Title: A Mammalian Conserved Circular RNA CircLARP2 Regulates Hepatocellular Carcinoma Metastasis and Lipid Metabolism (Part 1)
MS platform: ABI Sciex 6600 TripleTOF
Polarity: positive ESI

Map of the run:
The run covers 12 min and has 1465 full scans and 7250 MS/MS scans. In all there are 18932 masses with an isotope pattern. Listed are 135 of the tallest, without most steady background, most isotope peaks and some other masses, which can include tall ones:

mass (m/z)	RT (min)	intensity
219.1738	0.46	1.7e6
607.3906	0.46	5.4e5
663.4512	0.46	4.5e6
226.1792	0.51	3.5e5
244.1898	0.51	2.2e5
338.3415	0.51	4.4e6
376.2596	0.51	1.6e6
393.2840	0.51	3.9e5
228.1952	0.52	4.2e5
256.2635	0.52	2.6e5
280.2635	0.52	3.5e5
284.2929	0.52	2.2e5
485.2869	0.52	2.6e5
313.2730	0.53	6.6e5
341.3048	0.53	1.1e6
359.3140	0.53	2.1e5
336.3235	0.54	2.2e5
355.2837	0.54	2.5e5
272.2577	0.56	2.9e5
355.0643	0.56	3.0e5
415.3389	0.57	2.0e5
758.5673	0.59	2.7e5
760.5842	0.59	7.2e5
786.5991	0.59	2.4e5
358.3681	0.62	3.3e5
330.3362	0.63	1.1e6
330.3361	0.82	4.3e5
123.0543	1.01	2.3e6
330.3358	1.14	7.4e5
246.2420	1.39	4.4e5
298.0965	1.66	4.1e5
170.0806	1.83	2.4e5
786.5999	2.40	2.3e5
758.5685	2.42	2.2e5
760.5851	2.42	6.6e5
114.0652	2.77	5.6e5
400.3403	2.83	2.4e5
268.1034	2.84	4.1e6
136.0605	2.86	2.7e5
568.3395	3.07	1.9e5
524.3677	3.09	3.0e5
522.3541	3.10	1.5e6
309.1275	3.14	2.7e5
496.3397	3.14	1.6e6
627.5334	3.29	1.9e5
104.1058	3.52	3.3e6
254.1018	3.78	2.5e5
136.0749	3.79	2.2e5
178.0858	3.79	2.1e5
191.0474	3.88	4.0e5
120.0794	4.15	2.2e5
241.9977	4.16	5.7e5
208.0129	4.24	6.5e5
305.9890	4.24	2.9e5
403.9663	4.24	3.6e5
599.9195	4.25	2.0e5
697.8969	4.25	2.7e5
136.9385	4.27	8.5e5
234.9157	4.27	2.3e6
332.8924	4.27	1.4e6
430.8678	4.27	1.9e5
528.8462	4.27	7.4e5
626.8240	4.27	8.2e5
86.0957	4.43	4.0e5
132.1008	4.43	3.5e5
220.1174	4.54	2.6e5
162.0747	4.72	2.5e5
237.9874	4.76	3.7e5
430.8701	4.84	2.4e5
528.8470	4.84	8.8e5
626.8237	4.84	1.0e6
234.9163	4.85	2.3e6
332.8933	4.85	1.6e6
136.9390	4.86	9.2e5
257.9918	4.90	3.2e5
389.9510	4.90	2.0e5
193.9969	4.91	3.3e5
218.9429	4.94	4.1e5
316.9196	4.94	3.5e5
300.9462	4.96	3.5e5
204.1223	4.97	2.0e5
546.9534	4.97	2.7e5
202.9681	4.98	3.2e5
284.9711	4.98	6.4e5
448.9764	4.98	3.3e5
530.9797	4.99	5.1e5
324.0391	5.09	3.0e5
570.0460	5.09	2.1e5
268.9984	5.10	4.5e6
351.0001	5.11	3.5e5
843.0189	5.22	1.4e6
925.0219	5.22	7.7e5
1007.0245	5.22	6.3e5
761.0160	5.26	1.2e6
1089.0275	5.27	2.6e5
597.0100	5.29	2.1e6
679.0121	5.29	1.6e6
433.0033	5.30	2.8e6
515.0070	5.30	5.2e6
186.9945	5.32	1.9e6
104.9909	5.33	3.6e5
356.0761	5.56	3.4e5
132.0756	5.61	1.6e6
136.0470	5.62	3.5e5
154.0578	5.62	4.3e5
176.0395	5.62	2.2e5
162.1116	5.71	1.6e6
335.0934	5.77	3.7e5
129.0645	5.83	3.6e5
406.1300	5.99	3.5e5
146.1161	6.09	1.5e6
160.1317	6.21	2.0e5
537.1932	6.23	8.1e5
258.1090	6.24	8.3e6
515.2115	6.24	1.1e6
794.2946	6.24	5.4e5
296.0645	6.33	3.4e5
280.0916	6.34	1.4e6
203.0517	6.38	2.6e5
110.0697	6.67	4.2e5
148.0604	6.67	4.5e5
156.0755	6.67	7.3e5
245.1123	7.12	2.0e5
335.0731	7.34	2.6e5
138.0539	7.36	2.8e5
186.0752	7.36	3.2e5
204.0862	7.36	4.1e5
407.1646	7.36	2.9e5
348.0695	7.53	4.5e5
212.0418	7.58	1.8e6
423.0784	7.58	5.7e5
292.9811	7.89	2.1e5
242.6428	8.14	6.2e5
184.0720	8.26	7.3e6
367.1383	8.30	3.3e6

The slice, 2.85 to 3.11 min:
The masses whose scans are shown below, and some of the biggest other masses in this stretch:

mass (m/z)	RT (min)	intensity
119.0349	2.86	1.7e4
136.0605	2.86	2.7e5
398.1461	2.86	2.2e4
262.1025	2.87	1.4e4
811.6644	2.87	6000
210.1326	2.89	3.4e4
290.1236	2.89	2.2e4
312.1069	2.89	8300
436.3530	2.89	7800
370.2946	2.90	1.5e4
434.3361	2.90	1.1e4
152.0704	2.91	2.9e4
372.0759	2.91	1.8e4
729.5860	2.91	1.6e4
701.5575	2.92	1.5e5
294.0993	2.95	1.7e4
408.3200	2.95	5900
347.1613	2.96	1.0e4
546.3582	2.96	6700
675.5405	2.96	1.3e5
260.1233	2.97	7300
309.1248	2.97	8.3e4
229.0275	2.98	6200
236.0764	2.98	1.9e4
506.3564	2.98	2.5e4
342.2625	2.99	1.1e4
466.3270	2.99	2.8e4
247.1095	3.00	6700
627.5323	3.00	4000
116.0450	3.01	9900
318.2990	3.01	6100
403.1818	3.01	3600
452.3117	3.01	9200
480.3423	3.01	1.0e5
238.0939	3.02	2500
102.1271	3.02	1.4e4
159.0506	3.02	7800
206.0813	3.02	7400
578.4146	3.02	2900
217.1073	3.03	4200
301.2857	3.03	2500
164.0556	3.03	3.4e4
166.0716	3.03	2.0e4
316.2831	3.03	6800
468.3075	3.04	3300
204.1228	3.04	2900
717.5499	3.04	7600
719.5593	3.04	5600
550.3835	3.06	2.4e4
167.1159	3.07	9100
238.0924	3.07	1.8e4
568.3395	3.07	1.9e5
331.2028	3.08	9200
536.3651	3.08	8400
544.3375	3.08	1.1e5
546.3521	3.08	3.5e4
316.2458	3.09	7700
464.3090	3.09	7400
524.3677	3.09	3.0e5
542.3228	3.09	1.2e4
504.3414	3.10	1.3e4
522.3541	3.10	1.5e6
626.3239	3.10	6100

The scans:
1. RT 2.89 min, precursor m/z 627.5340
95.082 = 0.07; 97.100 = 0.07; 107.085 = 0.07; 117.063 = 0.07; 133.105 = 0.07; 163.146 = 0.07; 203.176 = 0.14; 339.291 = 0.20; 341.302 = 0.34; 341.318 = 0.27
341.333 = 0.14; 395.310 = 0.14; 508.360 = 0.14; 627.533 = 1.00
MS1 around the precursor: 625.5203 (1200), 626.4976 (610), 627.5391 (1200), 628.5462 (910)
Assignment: Best ion formula, uncertain: C41H71O4+.
Assigned peaks: m/z 627.533 precursor; m/z 341.318 C25H41+; m/z 341.302 C21H41O3+; m/z 339.291 C21H39O3+; m/z 163.146 C12H19+; m/z 107.085 C8H11+; m/z 97.100 C7H13+

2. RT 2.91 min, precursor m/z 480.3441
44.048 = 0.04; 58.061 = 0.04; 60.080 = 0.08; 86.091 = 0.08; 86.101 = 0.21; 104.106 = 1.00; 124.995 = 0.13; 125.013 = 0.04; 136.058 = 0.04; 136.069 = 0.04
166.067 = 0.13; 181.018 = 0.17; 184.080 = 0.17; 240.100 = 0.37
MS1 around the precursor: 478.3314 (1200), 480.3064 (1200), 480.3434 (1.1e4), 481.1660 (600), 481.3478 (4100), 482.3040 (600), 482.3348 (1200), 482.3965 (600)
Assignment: Low-mass fragments fit 104.106 C5H14NO+, 60.080 C3H10N+. Commonly read as 104.106 (choline), though other structures fit. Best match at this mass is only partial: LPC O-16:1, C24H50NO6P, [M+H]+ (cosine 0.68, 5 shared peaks).

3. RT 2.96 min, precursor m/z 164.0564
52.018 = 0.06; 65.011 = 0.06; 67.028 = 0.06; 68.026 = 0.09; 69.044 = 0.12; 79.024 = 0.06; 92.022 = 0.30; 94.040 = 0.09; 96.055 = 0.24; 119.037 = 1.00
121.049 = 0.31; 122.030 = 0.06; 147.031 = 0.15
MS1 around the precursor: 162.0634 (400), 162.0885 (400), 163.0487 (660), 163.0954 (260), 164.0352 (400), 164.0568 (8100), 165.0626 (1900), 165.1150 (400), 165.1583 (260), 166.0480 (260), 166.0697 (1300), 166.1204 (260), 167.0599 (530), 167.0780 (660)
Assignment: Mass differences fit NH3 to 147.031. Low-mass fragments fit 69.044 C3H5N2+, 67.028 C3H3N2+.

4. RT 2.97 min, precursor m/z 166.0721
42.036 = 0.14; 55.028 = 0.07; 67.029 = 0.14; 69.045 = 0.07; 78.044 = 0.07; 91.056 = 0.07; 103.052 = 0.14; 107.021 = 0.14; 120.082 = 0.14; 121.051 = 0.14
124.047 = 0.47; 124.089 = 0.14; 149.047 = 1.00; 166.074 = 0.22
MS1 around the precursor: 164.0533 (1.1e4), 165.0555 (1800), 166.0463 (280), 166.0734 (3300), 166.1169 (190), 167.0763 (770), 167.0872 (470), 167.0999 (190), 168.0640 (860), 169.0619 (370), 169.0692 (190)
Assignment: Mass differences fit NH3 to 149.047, CH3NO to 121.051. Low-mass fragments fit 69.045 C3H5N2+, 67.029 C3H3N2+, 55.028 C2H3N2+.

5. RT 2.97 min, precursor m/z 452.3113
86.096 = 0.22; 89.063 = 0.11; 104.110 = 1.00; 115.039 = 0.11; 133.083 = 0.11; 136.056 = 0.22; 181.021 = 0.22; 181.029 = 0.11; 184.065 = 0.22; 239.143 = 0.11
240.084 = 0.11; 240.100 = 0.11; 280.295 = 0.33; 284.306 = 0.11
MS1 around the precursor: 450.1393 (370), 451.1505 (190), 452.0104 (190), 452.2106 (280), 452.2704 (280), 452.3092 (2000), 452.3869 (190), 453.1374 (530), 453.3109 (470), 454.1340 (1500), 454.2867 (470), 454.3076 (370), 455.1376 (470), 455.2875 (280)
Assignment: Best ion formula, uncertain: C22H47NO6P+.

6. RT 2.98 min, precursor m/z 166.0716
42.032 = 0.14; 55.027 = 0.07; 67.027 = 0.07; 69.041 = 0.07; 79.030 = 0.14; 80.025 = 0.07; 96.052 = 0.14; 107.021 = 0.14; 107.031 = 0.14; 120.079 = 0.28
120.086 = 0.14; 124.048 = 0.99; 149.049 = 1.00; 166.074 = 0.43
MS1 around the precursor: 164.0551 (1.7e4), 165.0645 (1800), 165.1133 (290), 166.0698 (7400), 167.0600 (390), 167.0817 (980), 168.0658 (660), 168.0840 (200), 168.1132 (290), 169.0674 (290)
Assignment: Tentatively 7-MeG, Cn1cnc2nc(N)nc(O)c21 (C6H7N5O, [M+H]+). Some main peaks are unassigned, so the spectrum may be mixed.

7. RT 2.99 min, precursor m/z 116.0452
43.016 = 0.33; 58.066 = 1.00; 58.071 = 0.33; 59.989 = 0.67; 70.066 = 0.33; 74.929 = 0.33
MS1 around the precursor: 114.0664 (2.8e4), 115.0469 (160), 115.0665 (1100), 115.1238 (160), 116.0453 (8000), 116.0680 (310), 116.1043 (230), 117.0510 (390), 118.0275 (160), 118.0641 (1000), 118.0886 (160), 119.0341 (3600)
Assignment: Best ion formula, uncertain: C3H6N3O2+. May be an in-source fragment. Some main peaks are unassigned, so the spectrum may be mixed.

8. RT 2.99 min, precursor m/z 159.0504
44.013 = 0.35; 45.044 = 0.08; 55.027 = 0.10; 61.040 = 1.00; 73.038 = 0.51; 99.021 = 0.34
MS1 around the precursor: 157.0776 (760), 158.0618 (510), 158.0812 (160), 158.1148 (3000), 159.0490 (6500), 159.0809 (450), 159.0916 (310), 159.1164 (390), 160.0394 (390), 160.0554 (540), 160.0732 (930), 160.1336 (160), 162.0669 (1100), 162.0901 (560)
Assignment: Likely Allantoin, NC(=O)NC1N=C(O)N=C1O (C4H6N4O3, [M+H]+).
Assigned peaks: m/z 73.038 C2H5N2O+ (C2H2N2O2 lost); m/z 44.013 CH2NO+
Possible structures for C4H6N4O3 [M+H]+ (probability): Allantoin, NC(=O)NC1N=C(O)N=C1O 0.75; 5-diazenyl-6-hydroxy-1,3-diazinane-2,4-dione, N=NC1C(=O)NC(=O)NC1O 0.06; (5-hydroxy-2-oxo-1H-imidazol-3-yl)urea, NC(=O)Nn1cc(O)[nH]c1=O 0.06; not listed 0.13

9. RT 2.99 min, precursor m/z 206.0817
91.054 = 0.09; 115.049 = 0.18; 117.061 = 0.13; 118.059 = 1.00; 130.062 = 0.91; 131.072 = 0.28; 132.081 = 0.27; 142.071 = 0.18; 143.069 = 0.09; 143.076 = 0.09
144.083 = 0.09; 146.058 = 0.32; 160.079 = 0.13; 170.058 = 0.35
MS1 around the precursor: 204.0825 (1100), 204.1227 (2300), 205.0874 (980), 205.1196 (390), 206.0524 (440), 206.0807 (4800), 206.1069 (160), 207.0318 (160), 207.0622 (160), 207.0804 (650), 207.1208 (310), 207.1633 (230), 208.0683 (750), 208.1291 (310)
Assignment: The ion is C11H12NO3+. A better scan would help confirm this.

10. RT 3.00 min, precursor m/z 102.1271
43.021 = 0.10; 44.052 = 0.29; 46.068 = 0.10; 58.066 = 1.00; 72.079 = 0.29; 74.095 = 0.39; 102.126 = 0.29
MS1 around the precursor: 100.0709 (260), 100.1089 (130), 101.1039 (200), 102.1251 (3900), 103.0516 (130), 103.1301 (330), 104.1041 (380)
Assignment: Tentatively Triethylamine, CCN(CC)CC (C6H15N, [M+H]+).
Assigned peaks: m/z 102.126 precursor; m/z 74.095 C4H12N+ (C2H4 lost); m/z 72.079 C4H10N+ (C2H6 lost); m/z 58.066 C3H8N+ (C3H8 lost)
Possible structures for C6H15N [M+H]+ (probability): Triethylamine, CCN(CC)CC 0.60; not listed 0.40

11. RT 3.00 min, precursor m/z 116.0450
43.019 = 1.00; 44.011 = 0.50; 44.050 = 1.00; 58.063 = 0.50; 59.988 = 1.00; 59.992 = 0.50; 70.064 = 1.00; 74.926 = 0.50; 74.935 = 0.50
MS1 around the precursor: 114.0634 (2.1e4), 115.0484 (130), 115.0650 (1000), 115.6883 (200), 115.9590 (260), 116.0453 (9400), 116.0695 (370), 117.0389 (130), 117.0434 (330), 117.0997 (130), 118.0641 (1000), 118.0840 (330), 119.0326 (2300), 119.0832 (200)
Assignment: Best ion formula, uncertain: C3H6N3O2+. May be an in-source fragment. Some main peaks are unassigned, so the spectrum may be mixed.

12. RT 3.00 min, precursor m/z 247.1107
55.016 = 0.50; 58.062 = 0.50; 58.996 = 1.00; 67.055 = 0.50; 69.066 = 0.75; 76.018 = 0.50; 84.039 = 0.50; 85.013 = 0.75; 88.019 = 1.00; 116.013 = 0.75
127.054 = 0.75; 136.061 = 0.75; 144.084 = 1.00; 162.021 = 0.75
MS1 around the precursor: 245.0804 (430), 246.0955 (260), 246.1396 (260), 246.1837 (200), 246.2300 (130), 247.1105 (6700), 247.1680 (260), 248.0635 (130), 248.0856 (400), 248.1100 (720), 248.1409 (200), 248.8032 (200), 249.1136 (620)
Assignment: Low-mass fragments fit 67.055 C5H7+.

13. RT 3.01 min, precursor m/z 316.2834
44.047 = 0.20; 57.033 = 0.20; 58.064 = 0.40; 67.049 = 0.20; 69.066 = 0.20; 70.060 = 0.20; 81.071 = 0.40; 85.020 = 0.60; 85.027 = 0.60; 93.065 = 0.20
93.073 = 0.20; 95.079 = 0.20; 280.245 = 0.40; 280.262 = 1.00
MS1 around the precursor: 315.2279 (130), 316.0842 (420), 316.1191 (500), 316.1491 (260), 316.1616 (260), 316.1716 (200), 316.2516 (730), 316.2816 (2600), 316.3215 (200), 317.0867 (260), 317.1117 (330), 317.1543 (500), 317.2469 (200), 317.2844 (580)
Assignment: Best ion formula, uncertain: C18H38NO3+. A better scan would help confirm this. Some main peaks are unassigned, so the spectrum may be mixed. The spectrum may be mixed.

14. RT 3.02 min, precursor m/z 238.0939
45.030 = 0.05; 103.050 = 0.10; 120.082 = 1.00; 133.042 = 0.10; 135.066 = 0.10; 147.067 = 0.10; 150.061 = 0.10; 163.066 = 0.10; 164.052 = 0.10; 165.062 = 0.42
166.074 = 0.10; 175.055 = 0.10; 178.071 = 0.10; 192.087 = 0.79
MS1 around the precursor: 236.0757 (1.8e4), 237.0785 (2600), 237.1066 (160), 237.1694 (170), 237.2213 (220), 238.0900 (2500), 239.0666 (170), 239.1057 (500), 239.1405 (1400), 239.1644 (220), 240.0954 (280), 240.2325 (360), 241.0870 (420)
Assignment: Tentatively Sepiapterin, CC(O)C(=O)C1=Nc2c([nH]c(N)nc2=O)NC1 (C9H11N5O3, [M+H]+).
Assigned peaks: m/z 192.087 C8H10N5O+ (CH2O2 lost); m/z 178.071 C7H8N5O+ (C2H4O2 lost); m/z 147.067 C7H7N4+ (C2H5NO3 lost); m/z 135.066 C6H7N4+; m/z 103.050 C3H7N2O2+
Possible structures for C9H11N5O3 [M+H]+ (probability): Sepiapterin, CC(O)C(=O)C1=Nc2c([nH]c(N)nc2=O)NC1 0.56; not listed 0.44

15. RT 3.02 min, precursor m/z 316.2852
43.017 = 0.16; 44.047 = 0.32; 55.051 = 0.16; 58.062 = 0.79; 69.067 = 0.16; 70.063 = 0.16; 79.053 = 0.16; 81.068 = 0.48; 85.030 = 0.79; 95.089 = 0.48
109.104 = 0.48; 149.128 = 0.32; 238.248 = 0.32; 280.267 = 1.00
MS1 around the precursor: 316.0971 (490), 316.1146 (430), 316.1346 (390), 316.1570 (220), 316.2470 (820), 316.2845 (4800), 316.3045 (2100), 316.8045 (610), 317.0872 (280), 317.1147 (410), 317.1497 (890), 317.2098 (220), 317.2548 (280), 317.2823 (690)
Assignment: Best ion formula, uncertain: C18H38NO3+. This spectrum alone may not be enough to confirm it. Some main peaks are unassigned, so the spectrum may be mixed. The spectrum may be mixed.

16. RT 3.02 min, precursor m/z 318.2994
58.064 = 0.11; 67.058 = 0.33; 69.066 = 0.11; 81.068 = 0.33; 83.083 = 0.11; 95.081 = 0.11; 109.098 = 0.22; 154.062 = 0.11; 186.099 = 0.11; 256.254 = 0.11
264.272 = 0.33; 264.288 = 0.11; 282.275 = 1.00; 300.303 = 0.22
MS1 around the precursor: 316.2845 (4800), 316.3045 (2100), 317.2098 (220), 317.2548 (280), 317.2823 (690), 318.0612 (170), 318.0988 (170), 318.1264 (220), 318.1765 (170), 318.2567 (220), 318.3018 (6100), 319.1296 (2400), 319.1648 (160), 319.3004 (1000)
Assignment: Best ion formula, uncertain: C18H40NO3+.

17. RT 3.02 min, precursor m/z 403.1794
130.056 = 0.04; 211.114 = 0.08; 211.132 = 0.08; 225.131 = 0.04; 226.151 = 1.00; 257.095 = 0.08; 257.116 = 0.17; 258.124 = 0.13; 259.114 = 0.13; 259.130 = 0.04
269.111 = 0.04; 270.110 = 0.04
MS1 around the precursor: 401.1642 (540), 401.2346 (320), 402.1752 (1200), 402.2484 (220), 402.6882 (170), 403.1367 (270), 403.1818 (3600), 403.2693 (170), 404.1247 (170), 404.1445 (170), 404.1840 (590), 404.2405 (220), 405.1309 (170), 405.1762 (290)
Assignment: Ranked ion formulas (unconfirmed): C20H27N4O3S+ 0.36.

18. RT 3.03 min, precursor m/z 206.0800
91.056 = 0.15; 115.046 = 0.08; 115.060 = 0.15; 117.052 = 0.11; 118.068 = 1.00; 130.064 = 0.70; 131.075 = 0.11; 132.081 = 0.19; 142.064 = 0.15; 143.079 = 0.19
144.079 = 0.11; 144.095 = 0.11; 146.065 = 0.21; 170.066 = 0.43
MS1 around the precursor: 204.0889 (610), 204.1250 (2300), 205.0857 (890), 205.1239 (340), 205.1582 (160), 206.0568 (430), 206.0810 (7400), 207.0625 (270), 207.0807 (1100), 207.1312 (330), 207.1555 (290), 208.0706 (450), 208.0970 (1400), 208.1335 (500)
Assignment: The ion is C11H12NO3+. A better scan would help confirm this. Some main peaks are unassigned, so the spectrum may be mixed.

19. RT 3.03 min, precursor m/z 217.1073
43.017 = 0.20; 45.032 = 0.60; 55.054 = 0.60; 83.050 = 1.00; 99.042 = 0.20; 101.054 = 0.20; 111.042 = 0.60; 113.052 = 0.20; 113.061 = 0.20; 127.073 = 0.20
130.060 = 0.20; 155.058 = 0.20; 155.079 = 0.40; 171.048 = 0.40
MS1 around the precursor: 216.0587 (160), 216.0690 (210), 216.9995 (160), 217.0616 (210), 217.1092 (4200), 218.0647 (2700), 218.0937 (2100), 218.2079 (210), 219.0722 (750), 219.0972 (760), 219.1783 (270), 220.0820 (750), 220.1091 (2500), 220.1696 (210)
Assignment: Best ion formula, uncertain: C10H17O5+. Some main peaks are unassigned, so the spectrum may be mixed.

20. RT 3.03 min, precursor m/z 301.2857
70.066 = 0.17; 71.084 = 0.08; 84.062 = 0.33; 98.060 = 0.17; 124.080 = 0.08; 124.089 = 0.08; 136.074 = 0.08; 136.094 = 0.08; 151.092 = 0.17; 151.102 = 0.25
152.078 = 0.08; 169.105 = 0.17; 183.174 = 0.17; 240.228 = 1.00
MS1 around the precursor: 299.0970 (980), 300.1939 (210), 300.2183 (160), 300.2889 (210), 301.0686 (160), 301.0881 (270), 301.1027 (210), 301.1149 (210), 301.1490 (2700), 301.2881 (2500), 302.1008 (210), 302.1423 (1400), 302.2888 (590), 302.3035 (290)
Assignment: Low-mass fragments fit 71.084 C5H11+, 70.066 C4H8N+. Commonly read as 70.066 (proline immonium), though other structures fit. The spectrum may be mixed.

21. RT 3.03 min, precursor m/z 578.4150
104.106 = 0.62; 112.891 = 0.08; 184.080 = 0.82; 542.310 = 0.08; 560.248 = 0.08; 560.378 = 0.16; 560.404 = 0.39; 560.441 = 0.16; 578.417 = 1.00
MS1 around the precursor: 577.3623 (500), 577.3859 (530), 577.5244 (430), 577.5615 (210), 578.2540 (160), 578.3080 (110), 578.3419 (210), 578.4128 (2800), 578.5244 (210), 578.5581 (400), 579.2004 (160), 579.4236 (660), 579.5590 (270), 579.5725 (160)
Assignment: Best ion formula, uncertain: C30H61NO7P+. Likely class: Glycerophospholipids.
Assigned peaks: m/z 578.417 precursor; m/z 560.404 C30H59NO6P+ (H2O lost); m/z 104.106 C5H14NO+

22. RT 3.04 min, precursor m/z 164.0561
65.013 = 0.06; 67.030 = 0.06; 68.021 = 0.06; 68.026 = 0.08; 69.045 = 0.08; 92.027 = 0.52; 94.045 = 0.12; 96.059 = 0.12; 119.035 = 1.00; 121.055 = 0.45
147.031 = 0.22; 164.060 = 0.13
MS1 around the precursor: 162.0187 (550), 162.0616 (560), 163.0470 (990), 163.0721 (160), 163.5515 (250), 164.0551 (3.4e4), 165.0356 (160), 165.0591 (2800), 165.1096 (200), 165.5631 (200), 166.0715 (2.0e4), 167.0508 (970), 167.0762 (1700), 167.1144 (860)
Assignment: Best structure, with high confidence: Pterin, Nc1nc(O)c2nccnc2n1 (C6H5N5O, [M+H]+).
Assigned peaks: m/z 119.035 C5H3N4+ (CH3NO lost); m/z 69.045 C3H5N2+ (C3HN3O lost); m/z 67.030 C3H3N2+ (C3H3N3O lost); m/z 65.013 C3HN2+ (C3H5N3O lost)
Possible structures for C6H5N5O [M+H]+ (probability): Pterin, Nc1nc(O)c2nccnc2n1 0.91; 2-imino-8-methylpurin-6-one, CC1=NC2=NC(N)=NC(=O)C2=N1 0.03; not listed 0.06

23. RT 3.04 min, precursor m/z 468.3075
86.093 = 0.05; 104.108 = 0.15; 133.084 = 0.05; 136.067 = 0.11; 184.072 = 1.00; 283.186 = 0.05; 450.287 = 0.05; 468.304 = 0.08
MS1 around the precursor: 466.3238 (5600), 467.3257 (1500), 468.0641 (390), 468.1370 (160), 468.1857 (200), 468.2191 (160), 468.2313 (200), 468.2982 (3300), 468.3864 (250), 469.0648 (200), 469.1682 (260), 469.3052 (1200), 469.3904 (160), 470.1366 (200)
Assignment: The ion is C22H47NO7P+. A better scan would help confirm this.
Assigned peaks: m/z 468.304 precursor; m/z 184.072 C5H15NO4P+

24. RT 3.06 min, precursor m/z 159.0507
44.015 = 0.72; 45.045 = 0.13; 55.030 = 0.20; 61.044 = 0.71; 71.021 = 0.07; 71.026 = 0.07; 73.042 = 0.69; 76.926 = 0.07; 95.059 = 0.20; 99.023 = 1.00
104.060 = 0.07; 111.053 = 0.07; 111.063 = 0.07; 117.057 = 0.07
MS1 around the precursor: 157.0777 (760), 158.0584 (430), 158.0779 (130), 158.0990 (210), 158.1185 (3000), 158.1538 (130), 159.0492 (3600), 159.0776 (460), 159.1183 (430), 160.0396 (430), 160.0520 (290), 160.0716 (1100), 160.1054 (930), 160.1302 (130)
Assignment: The ion is C4H7N4O3+. A better scan would help confirm this. Some main peaks are unassigned, so the spectrum may be mixed.

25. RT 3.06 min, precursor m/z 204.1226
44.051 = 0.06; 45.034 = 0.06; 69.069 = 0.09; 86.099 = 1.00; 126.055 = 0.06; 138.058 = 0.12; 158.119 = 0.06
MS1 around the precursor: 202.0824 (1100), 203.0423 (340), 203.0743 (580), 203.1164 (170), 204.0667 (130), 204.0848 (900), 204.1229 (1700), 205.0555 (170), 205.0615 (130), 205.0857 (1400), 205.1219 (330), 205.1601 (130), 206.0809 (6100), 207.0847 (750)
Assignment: Best ion formula, uncertain: C9H18NO4+. A better scan would help confirm this. Some main peaks are unassigned, so the spectrum may be mixed.

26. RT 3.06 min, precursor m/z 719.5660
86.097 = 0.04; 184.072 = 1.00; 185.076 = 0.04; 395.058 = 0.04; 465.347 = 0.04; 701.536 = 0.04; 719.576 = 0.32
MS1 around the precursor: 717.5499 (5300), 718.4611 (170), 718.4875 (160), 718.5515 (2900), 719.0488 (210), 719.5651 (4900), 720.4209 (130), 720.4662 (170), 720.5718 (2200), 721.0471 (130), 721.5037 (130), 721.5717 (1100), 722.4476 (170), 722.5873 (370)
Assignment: Likely formula C39H79N2O7P ([M+H]+, ion C39H80N2O7P+).
Assigned peaks: m/z 719.576 precursor; m/z 465.347 C23H50N2O5P+; m/z 184.072 C5H15NO4P+; m/z 86.097 C5H12N+

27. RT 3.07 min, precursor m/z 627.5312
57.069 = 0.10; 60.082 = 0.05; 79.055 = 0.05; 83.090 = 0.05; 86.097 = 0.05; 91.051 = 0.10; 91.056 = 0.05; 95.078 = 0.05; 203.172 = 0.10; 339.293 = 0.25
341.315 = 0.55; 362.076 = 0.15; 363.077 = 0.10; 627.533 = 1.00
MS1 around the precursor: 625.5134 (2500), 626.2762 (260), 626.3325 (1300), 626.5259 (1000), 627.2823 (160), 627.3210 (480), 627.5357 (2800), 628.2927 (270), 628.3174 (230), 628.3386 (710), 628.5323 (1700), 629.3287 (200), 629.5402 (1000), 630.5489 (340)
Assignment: Low-mass fragments fit 86.097 C5H12N+, 79.055 C6H7+, 60.082 C3H10N+, 57.069 C4H9+.

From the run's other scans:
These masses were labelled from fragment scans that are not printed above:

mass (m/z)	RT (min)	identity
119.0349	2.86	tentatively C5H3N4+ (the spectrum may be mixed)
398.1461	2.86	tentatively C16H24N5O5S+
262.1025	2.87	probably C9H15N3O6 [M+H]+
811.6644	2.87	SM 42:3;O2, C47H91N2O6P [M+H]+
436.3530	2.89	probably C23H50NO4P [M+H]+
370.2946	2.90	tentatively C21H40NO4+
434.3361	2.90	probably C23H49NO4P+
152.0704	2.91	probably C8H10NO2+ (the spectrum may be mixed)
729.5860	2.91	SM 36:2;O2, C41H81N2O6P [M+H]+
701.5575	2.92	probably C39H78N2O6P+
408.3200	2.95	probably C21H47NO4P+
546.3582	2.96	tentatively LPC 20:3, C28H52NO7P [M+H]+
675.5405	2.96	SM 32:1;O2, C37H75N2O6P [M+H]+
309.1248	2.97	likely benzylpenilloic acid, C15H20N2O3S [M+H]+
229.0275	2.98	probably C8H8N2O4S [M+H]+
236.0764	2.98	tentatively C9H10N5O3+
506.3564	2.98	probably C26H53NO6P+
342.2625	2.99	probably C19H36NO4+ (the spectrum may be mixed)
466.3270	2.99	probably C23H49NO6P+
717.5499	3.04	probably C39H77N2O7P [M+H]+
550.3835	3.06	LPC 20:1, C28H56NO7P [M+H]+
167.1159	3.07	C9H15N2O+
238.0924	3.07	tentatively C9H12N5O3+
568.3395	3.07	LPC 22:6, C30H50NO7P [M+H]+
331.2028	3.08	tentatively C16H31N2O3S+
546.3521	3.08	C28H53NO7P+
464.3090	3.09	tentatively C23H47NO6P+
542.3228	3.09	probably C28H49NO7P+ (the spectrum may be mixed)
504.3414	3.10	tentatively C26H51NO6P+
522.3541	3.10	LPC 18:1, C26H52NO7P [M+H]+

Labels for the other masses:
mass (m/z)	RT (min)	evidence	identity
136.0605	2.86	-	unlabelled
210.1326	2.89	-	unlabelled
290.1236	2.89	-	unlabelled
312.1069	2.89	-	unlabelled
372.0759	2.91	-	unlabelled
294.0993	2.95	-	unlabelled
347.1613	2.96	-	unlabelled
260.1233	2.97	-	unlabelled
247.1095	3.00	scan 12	unlabelled
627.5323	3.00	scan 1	tentatively C41H71O4+
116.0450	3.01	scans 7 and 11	tentatively C3H6N3O2+ (the spectrum may be mixed)
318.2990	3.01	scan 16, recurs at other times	tentatively C18H40NO3+ (perhaps background, or a peak's tail)
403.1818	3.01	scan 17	unlabelled
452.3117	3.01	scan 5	tentatively C22H47NO6P+
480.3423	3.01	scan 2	unlabelled
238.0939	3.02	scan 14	tentatively Sepiapterin, C9H11N5O3 [M+H]+
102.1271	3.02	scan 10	tentatively Triethylamine, C6H15N [M+H]+, usually a lab contaminant
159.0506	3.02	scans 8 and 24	likely Allantoin, C4H6N4O3 [M+H]+
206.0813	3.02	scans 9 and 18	probably C11H12NO3+
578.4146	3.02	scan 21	tentatively C30H61NO7P+
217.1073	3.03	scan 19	tentatively C10H17O5+ (the spectrum may be mixed)
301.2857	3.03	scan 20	unlabelled
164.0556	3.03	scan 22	Pterin, C6H5N5O [M+H]+
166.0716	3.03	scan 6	tentatively 7-MeG, C6H7N5O [M+H]+ (the spectrum may be mixed)
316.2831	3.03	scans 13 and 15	tentatively C18H38NO3+ (the spectrum may be mixed)
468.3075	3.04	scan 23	probably C22H47NO7P+
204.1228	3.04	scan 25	tentatively C9H18NO4+ (the spectrum may be mixed)
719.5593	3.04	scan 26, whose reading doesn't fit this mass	unlabelled
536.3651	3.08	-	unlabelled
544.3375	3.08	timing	probably [M+Na]+ of the molecule that gives 522.3541 (LPC 18:1)
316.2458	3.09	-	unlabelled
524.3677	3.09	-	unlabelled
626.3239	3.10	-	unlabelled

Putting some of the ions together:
- At 3.10 min, 2 masses probably come from one molecule, LPC 18:1 (C26H52NO7P): 522.3541 [M+H]+ and 544.3375 [M+Na]+.